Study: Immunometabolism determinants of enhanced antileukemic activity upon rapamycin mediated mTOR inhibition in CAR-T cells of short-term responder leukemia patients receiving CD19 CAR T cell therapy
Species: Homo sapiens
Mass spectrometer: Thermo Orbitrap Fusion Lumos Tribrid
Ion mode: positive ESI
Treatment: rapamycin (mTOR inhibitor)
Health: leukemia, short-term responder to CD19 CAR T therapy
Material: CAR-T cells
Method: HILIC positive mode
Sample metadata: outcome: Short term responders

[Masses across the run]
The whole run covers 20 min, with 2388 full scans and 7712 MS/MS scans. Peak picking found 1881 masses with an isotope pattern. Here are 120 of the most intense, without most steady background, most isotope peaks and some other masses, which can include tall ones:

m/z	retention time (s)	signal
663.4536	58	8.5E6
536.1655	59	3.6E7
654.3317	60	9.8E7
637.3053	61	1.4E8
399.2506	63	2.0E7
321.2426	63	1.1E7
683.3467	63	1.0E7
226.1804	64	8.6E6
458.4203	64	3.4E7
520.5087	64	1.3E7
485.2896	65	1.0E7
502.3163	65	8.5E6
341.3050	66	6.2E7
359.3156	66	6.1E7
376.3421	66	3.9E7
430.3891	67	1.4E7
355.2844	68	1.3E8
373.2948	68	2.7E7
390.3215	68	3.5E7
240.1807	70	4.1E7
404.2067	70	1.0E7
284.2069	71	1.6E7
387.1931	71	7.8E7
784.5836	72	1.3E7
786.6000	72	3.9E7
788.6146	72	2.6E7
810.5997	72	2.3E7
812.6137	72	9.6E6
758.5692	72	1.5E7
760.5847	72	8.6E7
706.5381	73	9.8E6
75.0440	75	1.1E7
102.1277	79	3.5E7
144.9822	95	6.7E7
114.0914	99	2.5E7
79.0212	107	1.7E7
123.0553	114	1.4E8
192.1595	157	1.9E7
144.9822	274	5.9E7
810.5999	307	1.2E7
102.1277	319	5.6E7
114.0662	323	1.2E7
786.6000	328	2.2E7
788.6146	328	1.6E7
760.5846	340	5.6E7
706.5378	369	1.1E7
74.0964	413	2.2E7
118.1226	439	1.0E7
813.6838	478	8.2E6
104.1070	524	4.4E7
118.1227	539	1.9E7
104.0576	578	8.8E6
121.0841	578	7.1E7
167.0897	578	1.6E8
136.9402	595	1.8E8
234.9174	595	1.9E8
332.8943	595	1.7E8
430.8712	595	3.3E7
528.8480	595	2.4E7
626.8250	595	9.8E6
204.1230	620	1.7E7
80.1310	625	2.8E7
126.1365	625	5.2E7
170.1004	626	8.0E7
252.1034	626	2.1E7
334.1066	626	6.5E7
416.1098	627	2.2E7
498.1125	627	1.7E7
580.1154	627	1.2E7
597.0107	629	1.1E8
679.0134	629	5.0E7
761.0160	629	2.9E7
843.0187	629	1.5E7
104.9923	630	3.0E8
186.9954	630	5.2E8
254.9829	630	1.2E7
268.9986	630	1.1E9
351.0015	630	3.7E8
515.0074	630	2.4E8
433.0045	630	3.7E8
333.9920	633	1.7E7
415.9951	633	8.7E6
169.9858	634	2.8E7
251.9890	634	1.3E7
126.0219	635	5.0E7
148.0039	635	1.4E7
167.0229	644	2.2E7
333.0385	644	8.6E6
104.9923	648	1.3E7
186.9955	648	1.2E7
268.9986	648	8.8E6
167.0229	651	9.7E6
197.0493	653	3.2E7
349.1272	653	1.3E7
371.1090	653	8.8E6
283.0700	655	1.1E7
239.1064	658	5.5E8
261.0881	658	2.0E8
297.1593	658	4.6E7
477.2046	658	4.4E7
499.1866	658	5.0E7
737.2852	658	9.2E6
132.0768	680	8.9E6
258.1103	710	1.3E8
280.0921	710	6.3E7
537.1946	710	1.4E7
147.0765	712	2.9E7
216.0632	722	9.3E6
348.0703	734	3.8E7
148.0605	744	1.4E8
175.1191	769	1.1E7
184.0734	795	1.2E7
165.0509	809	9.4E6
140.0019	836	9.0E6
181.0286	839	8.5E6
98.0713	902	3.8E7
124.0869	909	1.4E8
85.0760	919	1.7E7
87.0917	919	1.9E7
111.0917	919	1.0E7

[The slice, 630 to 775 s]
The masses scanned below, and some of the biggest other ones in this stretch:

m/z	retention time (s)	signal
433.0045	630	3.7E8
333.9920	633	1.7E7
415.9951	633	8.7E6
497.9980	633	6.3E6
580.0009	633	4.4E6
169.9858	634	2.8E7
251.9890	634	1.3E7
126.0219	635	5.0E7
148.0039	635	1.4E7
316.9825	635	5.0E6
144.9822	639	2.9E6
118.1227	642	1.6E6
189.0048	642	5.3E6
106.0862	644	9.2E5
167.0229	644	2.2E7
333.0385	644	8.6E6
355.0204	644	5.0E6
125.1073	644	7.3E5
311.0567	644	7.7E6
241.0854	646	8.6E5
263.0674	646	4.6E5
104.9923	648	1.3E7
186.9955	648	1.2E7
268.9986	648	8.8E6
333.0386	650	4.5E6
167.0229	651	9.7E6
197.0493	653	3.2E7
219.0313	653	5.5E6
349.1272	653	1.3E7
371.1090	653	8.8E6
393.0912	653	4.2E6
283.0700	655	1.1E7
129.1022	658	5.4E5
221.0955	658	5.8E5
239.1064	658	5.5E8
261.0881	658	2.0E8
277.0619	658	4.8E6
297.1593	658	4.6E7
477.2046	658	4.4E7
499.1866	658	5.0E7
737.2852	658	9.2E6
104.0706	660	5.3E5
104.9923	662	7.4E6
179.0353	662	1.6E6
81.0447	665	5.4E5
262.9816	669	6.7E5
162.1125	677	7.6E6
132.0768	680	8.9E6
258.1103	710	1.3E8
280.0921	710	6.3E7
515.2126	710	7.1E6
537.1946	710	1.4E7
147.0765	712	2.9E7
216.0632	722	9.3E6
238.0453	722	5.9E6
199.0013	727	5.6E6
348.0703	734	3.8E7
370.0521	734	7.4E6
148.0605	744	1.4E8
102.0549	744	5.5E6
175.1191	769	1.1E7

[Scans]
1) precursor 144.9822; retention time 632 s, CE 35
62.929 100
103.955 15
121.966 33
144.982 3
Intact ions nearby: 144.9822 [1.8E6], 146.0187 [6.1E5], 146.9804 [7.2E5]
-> Likely inorganic or metal-containing ion. (p = 0.80)

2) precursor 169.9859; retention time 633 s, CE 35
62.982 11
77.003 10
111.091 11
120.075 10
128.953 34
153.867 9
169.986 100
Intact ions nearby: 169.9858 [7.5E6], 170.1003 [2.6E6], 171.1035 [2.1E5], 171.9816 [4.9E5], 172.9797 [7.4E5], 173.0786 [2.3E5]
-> Likely inorganic or metal-containing ion. (p = 0.80)

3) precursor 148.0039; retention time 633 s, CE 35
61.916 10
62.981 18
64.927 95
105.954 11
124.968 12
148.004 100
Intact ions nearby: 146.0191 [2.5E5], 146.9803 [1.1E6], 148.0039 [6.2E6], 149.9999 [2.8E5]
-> Composition C2H7NNaO3S+; not identified further. This ion alone may not settle the call. Much of the strong signal is not assigned to this ion.

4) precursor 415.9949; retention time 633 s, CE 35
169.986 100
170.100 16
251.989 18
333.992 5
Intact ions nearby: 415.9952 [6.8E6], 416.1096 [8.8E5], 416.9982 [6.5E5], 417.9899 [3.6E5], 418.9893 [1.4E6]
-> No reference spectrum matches. Formula candidates: C13H11N3O9PS+, score 0.10.

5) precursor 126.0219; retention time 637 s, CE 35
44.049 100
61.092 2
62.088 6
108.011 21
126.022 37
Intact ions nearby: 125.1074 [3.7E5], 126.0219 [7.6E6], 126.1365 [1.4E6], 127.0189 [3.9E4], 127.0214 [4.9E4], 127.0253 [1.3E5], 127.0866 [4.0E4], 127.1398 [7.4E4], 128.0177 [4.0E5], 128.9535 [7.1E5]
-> Taurine, NCCS(=O)(=O)O; C2H7NO3S, [M+H]+. No standard was run. (p = 0.97).
Annotated peaks:
126.022: precursor
108.011: C2H6NO2S+
44.049: C2H6N+
Structure candidates for C2H7NO3S [M+H]+, most likely first:
Taurine, NCCS(=O)(=O)O 97%
something else 3%

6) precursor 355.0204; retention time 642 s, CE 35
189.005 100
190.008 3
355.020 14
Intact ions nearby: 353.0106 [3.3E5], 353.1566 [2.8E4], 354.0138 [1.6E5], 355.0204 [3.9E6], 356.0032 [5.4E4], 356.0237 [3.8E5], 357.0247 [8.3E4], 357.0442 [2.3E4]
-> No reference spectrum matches. Formula candidates: C11H12N2NaO8S+, score 0.13.

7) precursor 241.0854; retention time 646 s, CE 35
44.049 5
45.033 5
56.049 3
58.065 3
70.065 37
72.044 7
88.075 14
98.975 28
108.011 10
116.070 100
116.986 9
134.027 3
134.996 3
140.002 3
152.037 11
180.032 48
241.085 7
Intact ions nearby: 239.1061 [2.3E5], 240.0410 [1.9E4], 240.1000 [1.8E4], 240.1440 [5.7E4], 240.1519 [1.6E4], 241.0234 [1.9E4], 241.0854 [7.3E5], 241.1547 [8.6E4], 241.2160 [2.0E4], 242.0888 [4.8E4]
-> Likely formula C7H16N2O5S ([M+H]+, ion C7H17N2O5S+). (p = 0.97).
Annotated peaks:
241.085: precursor
180.032: C5H10NO4S+
152.037: C4H10NO3S+
116.070: C5H10NO2+
108.011: C2H6NO2S+
98.975: H3O4S+
88.075: C4H10NO+
72.044: C3H6NO+
70.065: C4H8N+
45.033: C2H5O+
44.049: C2H6N+
Structure candidates for C7H16N2O5S [M+H]+, most likely first:
O=CN(CCO)CCNCCS(=O)(=O)O (in silico) 22%
something else 78%

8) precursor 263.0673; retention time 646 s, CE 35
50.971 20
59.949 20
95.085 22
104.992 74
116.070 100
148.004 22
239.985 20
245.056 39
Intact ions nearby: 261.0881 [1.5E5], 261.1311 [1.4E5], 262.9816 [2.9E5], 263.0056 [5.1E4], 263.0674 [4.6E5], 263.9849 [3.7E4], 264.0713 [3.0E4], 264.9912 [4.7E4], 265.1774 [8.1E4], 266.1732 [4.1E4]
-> Appears at about the same time as scan 7, and the two masses fit one molecule, C7H16N2O5S, as [M+H]+ there and [M+Na]+ here. The ion is then C7H16N2NaO5S+.
Annotated peaks:
245.056: C7H14N2NaO4S+
148.004: C2H7NNaO3S+
116.070: C5H10NO2+
95.085: C7H11+

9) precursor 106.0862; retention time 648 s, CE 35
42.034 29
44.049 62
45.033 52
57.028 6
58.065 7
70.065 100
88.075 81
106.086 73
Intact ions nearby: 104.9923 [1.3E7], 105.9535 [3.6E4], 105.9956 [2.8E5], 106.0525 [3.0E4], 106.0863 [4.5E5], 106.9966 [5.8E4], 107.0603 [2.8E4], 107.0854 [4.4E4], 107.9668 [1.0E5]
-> Putatively Diethanolamine (C4H11NO2, [M+H]+): OCCNCCO.
Annotated peaks:
106.086: precursor
88.075: C4H10NO+
70.065: C4H8N+
45.033: C2H5O+
44.049: C2H6N+
42.034: C2H4N+

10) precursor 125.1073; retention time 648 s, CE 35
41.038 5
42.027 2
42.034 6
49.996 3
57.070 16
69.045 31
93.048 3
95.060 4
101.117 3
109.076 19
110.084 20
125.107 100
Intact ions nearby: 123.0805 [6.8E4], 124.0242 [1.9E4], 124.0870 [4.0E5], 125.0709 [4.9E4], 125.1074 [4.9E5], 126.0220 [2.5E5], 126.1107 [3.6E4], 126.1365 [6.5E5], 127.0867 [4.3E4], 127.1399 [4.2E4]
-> Composition C7H13N2+; not identified further. (p = 1.00).
Annotated peaks:
125.107: precursor
109.076: C6H9N2+
95.060: C5H7N2+
69.045: C3H5N2+
57.070: C4H9+
42.034: C2H4N+
41.038: C3H5+

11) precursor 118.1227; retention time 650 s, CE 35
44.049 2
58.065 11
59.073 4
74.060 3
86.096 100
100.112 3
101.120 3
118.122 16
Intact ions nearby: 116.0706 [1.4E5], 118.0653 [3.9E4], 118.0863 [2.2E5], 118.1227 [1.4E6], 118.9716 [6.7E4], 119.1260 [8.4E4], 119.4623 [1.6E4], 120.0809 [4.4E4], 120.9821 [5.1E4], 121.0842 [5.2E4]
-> Composition C6H16NO+; not identified further. (p = 1.00).
Annotated peaks:
118.122: precursor
86.096: C5H12N+
58.065: C3H8N+

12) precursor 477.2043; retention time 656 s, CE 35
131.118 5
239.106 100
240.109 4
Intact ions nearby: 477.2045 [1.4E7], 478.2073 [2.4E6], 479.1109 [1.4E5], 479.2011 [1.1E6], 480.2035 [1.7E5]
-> Composition C16H37N4O8S2+; not identified further. (p = 0.96).
Annotated peaks:
131.118: C6H15N2O+

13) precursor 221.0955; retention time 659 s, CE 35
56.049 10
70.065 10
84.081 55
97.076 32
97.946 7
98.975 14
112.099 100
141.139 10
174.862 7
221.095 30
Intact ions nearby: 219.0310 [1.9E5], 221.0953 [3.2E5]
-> [M+H-H2O]+ of C8H18N2O4S; best candidate, uncertain: 4-(2-Hydroxyethyl)-1-piperazineethanesulfonic acid, O=S(=O)(O)CCN1CCN(CCO)CC1. (p = 0.64).
Annotated peaks:
221.095: precursor
141.139: C8H17N2+
97.076: C5H9N2+
84.081: C5H10N+
70.065: C4H8N+
56.049: C3H6N+
Structure candidates, most likely first:
4-(2-Hydroxyethyl)-1-piperazineethanesulfonic acid, O=S(=O)(O)CCN1CCN(CCO)CC1 as [M+H-H2O]+ 64%
C=CN1CCN(CCS(=O)(=O)O)CC1 as [M+H]+ (in silico) 3%
something else 33%

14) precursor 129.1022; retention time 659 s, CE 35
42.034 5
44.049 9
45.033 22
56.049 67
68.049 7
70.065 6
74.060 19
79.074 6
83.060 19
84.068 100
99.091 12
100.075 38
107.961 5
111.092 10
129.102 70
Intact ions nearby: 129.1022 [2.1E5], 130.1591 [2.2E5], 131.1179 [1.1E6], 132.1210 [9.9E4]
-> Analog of 1,4-Diazabicyclo[2.2.2]octane (C1CN2CCN1CC2); mass difference +15.9949, +O. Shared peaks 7, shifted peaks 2. Formula C6H12N2O, [M+H]+. The formula is firmer than the structure.
Annotated peaks:
129.102: precursor
100.075: C5H10NO+
83.060: C4H7N2+
74.060: C3H8NO+
70.065: C4H8N+
68.049: C4H6N+
56.049: C3H6N+
44.049: C2H6N+
42.034: C2H4N+

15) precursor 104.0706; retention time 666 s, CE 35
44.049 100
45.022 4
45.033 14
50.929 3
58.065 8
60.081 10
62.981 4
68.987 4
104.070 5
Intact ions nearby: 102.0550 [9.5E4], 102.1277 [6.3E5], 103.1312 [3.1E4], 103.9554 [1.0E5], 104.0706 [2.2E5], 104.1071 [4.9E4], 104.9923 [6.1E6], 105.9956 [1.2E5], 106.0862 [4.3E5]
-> Likely formula C4H9NO2 ([M+H]+, ion C4H10NO2+). (p = 0.97). Likely class: Carboxylic acids and derivatives.
Annotated peaks:
104.070: precursor
60.081: C3H10N+
58.065: C3H8N+
45.033: C2H5O+
44.049: C2H6N+
Structure candidates for C4H9NO2 [M+H]+, most likely first:
Methyl L-alaninate, COC(=O)C(C)N 7%
N-(2-Hydroxyethyl)acetamide, CC(=O)NCCO 4%
something else 89%

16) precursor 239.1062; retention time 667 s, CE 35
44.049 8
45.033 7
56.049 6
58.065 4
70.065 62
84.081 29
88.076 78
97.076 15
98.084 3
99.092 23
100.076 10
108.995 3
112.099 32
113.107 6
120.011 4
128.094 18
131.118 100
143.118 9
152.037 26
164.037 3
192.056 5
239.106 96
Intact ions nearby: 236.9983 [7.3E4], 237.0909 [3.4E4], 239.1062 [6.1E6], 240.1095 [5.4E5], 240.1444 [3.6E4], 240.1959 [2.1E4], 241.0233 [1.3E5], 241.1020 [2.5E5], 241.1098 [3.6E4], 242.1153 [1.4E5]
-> Appears at about the same time as scan 13, and together they fit one molecule, C8H18N2O4S, as [M+H-H2O]+ there and [M+H]+ here. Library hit: 4-(2-Hydroxyethyl)-1-piperazineethanesulfonic acid; C8H18N2O4S; [M+H]+; O=S(=O)([O-])CCN1CC[NH+](CCO)CC1.
Annotated peaks:
239.106: precursor
164.037: C5H10NO3S+
152.037: C4H10NO3S+
143.118: C7H15N2O+
131.118: C6H15N2O+
100.076: C5H10NO+
99.092: C5H11N2+
97.076: C5H9N2+
88.076: C4H10NO+
84.081: C5H10N+
70.065: C4H8N+
58.065: C3H8N+
45.033: C2H5O+
44.049: C2H6N+

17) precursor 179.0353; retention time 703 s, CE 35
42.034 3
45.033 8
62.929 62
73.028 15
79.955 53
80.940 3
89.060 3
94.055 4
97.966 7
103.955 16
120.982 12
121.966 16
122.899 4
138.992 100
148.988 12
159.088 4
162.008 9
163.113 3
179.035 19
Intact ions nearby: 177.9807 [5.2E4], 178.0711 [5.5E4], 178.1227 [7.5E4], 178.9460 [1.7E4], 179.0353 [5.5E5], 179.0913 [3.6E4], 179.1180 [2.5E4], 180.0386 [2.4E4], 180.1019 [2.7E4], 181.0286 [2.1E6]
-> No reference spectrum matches. Formula: undetermined. By mass alone: 73.028 C3H5O2+, 45.033 C2H5O+.

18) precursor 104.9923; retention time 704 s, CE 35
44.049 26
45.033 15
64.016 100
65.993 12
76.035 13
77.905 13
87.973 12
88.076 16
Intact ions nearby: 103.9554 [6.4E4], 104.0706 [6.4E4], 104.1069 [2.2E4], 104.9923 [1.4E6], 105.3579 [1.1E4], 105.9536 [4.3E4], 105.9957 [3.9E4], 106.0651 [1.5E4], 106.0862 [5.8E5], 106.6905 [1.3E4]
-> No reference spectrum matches. Formula: undetermined.

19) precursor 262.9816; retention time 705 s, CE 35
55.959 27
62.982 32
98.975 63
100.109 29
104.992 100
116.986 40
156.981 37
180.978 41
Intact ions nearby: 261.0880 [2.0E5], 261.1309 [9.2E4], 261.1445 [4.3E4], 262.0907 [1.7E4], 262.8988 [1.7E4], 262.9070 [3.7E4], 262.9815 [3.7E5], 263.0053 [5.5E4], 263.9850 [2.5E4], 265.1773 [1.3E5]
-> Likely inorganic or metal-containing ion. A better scan would help confirm this. (p = 0.78)

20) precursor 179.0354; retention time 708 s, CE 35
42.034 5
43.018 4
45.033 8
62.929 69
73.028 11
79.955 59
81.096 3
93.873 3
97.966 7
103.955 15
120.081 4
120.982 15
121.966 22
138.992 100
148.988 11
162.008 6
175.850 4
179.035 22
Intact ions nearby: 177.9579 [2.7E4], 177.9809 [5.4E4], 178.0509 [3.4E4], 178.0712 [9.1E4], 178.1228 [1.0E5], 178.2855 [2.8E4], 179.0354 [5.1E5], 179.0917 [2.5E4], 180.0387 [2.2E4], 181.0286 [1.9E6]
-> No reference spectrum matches. Formula: undetermined. By mass alone: 73.028 C3H5O2+, 45.033 C2H5O+.

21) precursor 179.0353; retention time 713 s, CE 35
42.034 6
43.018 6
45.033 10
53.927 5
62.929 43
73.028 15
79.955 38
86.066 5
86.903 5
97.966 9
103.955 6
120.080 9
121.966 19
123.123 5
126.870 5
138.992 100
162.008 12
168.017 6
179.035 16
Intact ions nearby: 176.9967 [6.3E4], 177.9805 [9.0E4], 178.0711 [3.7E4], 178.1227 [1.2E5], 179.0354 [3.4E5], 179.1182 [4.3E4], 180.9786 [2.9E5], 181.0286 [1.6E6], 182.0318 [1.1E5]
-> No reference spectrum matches. Formula: undetermined. Mass differences fit NH3 to 162.008. By mass alone: 73.028 C3H5O2+, 45.033 C2H5O+, 43.018 C2H3O+.

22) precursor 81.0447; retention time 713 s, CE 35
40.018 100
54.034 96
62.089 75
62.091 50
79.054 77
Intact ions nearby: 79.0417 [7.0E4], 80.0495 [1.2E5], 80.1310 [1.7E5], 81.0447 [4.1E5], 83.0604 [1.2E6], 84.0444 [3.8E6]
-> Best ion formula, uncertain: C4H5N2+.

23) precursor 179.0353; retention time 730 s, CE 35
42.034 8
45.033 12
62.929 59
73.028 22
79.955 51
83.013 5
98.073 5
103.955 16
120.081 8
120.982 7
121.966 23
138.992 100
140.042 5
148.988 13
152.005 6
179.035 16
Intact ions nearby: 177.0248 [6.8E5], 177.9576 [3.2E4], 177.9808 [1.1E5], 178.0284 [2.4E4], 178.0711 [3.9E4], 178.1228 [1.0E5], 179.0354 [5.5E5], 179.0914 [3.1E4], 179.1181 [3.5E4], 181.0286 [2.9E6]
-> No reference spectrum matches. Formula: undetermined. By mass alone: 83.013 C4H3O2+, 73.028 C3H5O2+, 45.033 C2H5O+.

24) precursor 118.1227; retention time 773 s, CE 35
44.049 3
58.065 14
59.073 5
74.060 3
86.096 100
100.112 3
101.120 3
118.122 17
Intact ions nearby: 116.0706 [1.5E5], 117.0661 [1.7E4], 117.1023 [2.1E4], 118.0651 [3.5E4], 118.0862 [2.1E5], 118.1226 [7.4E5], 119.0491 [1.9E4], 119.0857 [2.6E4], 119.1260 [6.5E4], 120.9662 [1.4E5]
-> Composition C6H16NO+; not identified further. (p = 1.00).
Annotated peaks:
118.122: precursor
86.096: C5H12N+
58.065: C3H8N+

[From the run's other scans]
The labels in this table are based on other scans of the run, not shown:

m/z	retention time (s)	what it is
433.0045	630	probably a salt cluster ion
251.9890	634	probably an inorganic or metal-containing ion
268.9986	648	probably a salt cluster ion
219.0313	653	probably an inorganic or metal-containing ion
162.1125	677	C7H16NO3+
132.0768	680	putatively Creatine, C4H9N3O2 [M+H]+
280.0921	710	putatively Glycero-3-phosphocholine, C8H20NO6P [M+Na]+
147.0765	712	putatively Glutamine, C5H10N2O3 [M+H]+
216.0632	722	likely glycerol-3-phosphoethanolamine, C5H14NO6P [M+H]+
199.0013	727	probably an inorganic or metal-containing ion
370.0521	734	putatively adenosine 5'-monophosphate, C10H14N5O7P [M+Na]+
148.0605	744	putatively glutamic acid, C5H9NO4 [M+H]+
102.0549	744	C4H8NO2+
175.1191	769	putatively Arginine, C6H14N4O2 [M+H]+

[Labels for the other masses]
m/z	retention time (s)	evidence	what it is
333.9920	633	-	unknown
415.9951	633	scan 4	unknown
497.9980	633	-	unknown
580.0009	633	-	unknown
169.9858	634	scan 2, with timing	probably [M+2Na-H]+ of the molecule that gives 126.0219 (Taurine)
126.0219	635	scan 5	Taurine, C2H7NO3S [M+H]+
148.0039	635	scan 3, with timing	probably [M+Na]+ of the molecule that gives 126.0219 (Taurine)
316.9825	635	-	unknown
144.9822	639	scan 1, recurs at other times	probably an inorganic or metal-containing ion (perhaps background, or a peak's tail)
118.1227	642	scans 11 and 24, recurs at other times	C6H16NO+ (perhaps background, or a peak's tail)
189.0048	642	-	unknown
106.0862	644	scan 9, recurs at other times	putatively Diethanolamine, C4H11NO2 [M+H]+, usually a lab contaminant (perhaps background, or a peak's tail)
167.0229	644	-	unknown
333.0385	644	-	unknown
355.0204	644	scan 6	unknown
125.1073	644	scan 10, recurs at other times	C7H13N2+ (perhaps background, or a peak's tail)
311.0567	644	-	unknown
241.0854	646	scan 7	probably C7H16N2O5S [M+H]+
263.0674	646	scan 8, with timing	probably [M+Na]+ of the molecule that gives 241.0854 (C7H16N2O5S)
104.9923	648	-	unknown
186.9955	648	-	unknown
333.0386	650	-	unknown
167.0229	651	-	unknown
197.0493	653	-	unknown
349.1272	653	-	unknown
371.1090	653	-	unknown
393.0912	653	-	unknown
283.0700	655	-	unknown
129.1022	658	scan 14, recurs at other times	probably C6H12N2O [M+H]+ (perhaps background, or a peak's tail)
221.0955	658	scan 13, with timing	probably [M+H-H2O]+ of the molecule that gives 239.1064 (C8H18N2O4S), usually a lab contaminant
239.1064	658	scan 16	putatively 4-(2-Hydroxyethyl)-1-piperazineethanesulfonic acid, C8H18N2O4S [M+H]+, usually a lab contaminant
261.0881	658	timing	probably [M+Na]+ of the molecule that gives 239.1064 (C8H18N2O4S), usually a lab contaminant
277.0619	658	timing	probably [M+K]+ of the molecule that gives 239.1064 (C8H18N2O4S), usually a lab contaminant
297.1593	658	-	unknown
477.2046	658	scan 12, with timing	probably [2M+H]+ of the molecule that gives 239.1064 (C8H18N2O4S), usually a lab contaminant
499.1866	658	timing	probably [2M+Na]+ of the molecule that gives 239.1064 (C8H18N2O4S), usually a lab contaminant
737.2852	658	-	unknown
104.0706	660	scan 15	probably C4H9NO2 [M+H]+
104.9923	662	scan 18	unknown
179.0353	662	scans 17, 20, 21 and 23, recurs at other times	unknown (perhaps background, or a peak's tail)
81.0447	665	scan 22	tentatively C4H5N2+
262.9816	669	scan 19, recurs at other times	probably an inorganic or metal-containing ion (perhaps background, or a peak's tail)
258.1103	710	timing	probably [M+H]+ of the molecule that gives 280.0921 (putatively Glycero-3-phosphocholine)
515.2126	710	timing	probably [2M+H]+ of the molecule that gives 280.0921 (putatively Glycero-3-phosphocholine)
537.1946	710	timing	probably [2M+Na]+ of the molecule that gives 280.0921 (putatively Glycero-3-phosphocholine)
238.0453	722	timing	probably [M+Na]+ of the molecule that gives 216.0632 (likely glycerol-3-phosphoethanolamine)
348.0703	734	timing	probably [M+H]+ of the molecule that gives 370.0521 (putatively adenosine 5'-monophosphate)

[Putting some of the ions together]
- At 635 s, 3 masses probably come from one molecule, Taurine (C2H7NO3S): 126.0219 [M+H]+, 148.0039 [M+Na]+ and 169.9858 [M+2Na-H]+.
- At 646 s, 2 masses probably come from one molecule, C7H16N2O5S: 241.0854 [M+H]+ and 263.0674 [M+Na]+.
- At 658 s, 6 masses probably come from one molecule, putatively 4-(2-Hydroxyethyl)-1-piperazineethanesulfonic acid (C8H18N2O4S), usually a lab contaminant: 239.1064 [M+H]+, 261.0881 [M+Na]+, 277.0619 [M+K]+, 221.0955 [M+H-H2O]+, 477.2046 [2M+H]+ and 499.1866 [2M+Na]+.
- At 710 s, 4 masses probably come from one molecule, putatively Glycero-3-phosphocholine (C8H20NO6P): 280.0921 [M+Na]+, 258.1103 [M+H]+, 515.2126 [2M+H]+ and 537.1946 [2M+Na]+.
- At 722 s, 2 masses probably come from one molecule, likely glycerol-3-phosphoethanolamine (C5H14NO6P): 216.0632 [M+H]+ and 238.0453 [M+Na]+.
- At 734 s, 2 masses probably come from one molecule, putatively adenosine 5'-monophosphate (C10H14N5O7P): 370.0521 [M+Na]+ and 348.0703 [M+H]+.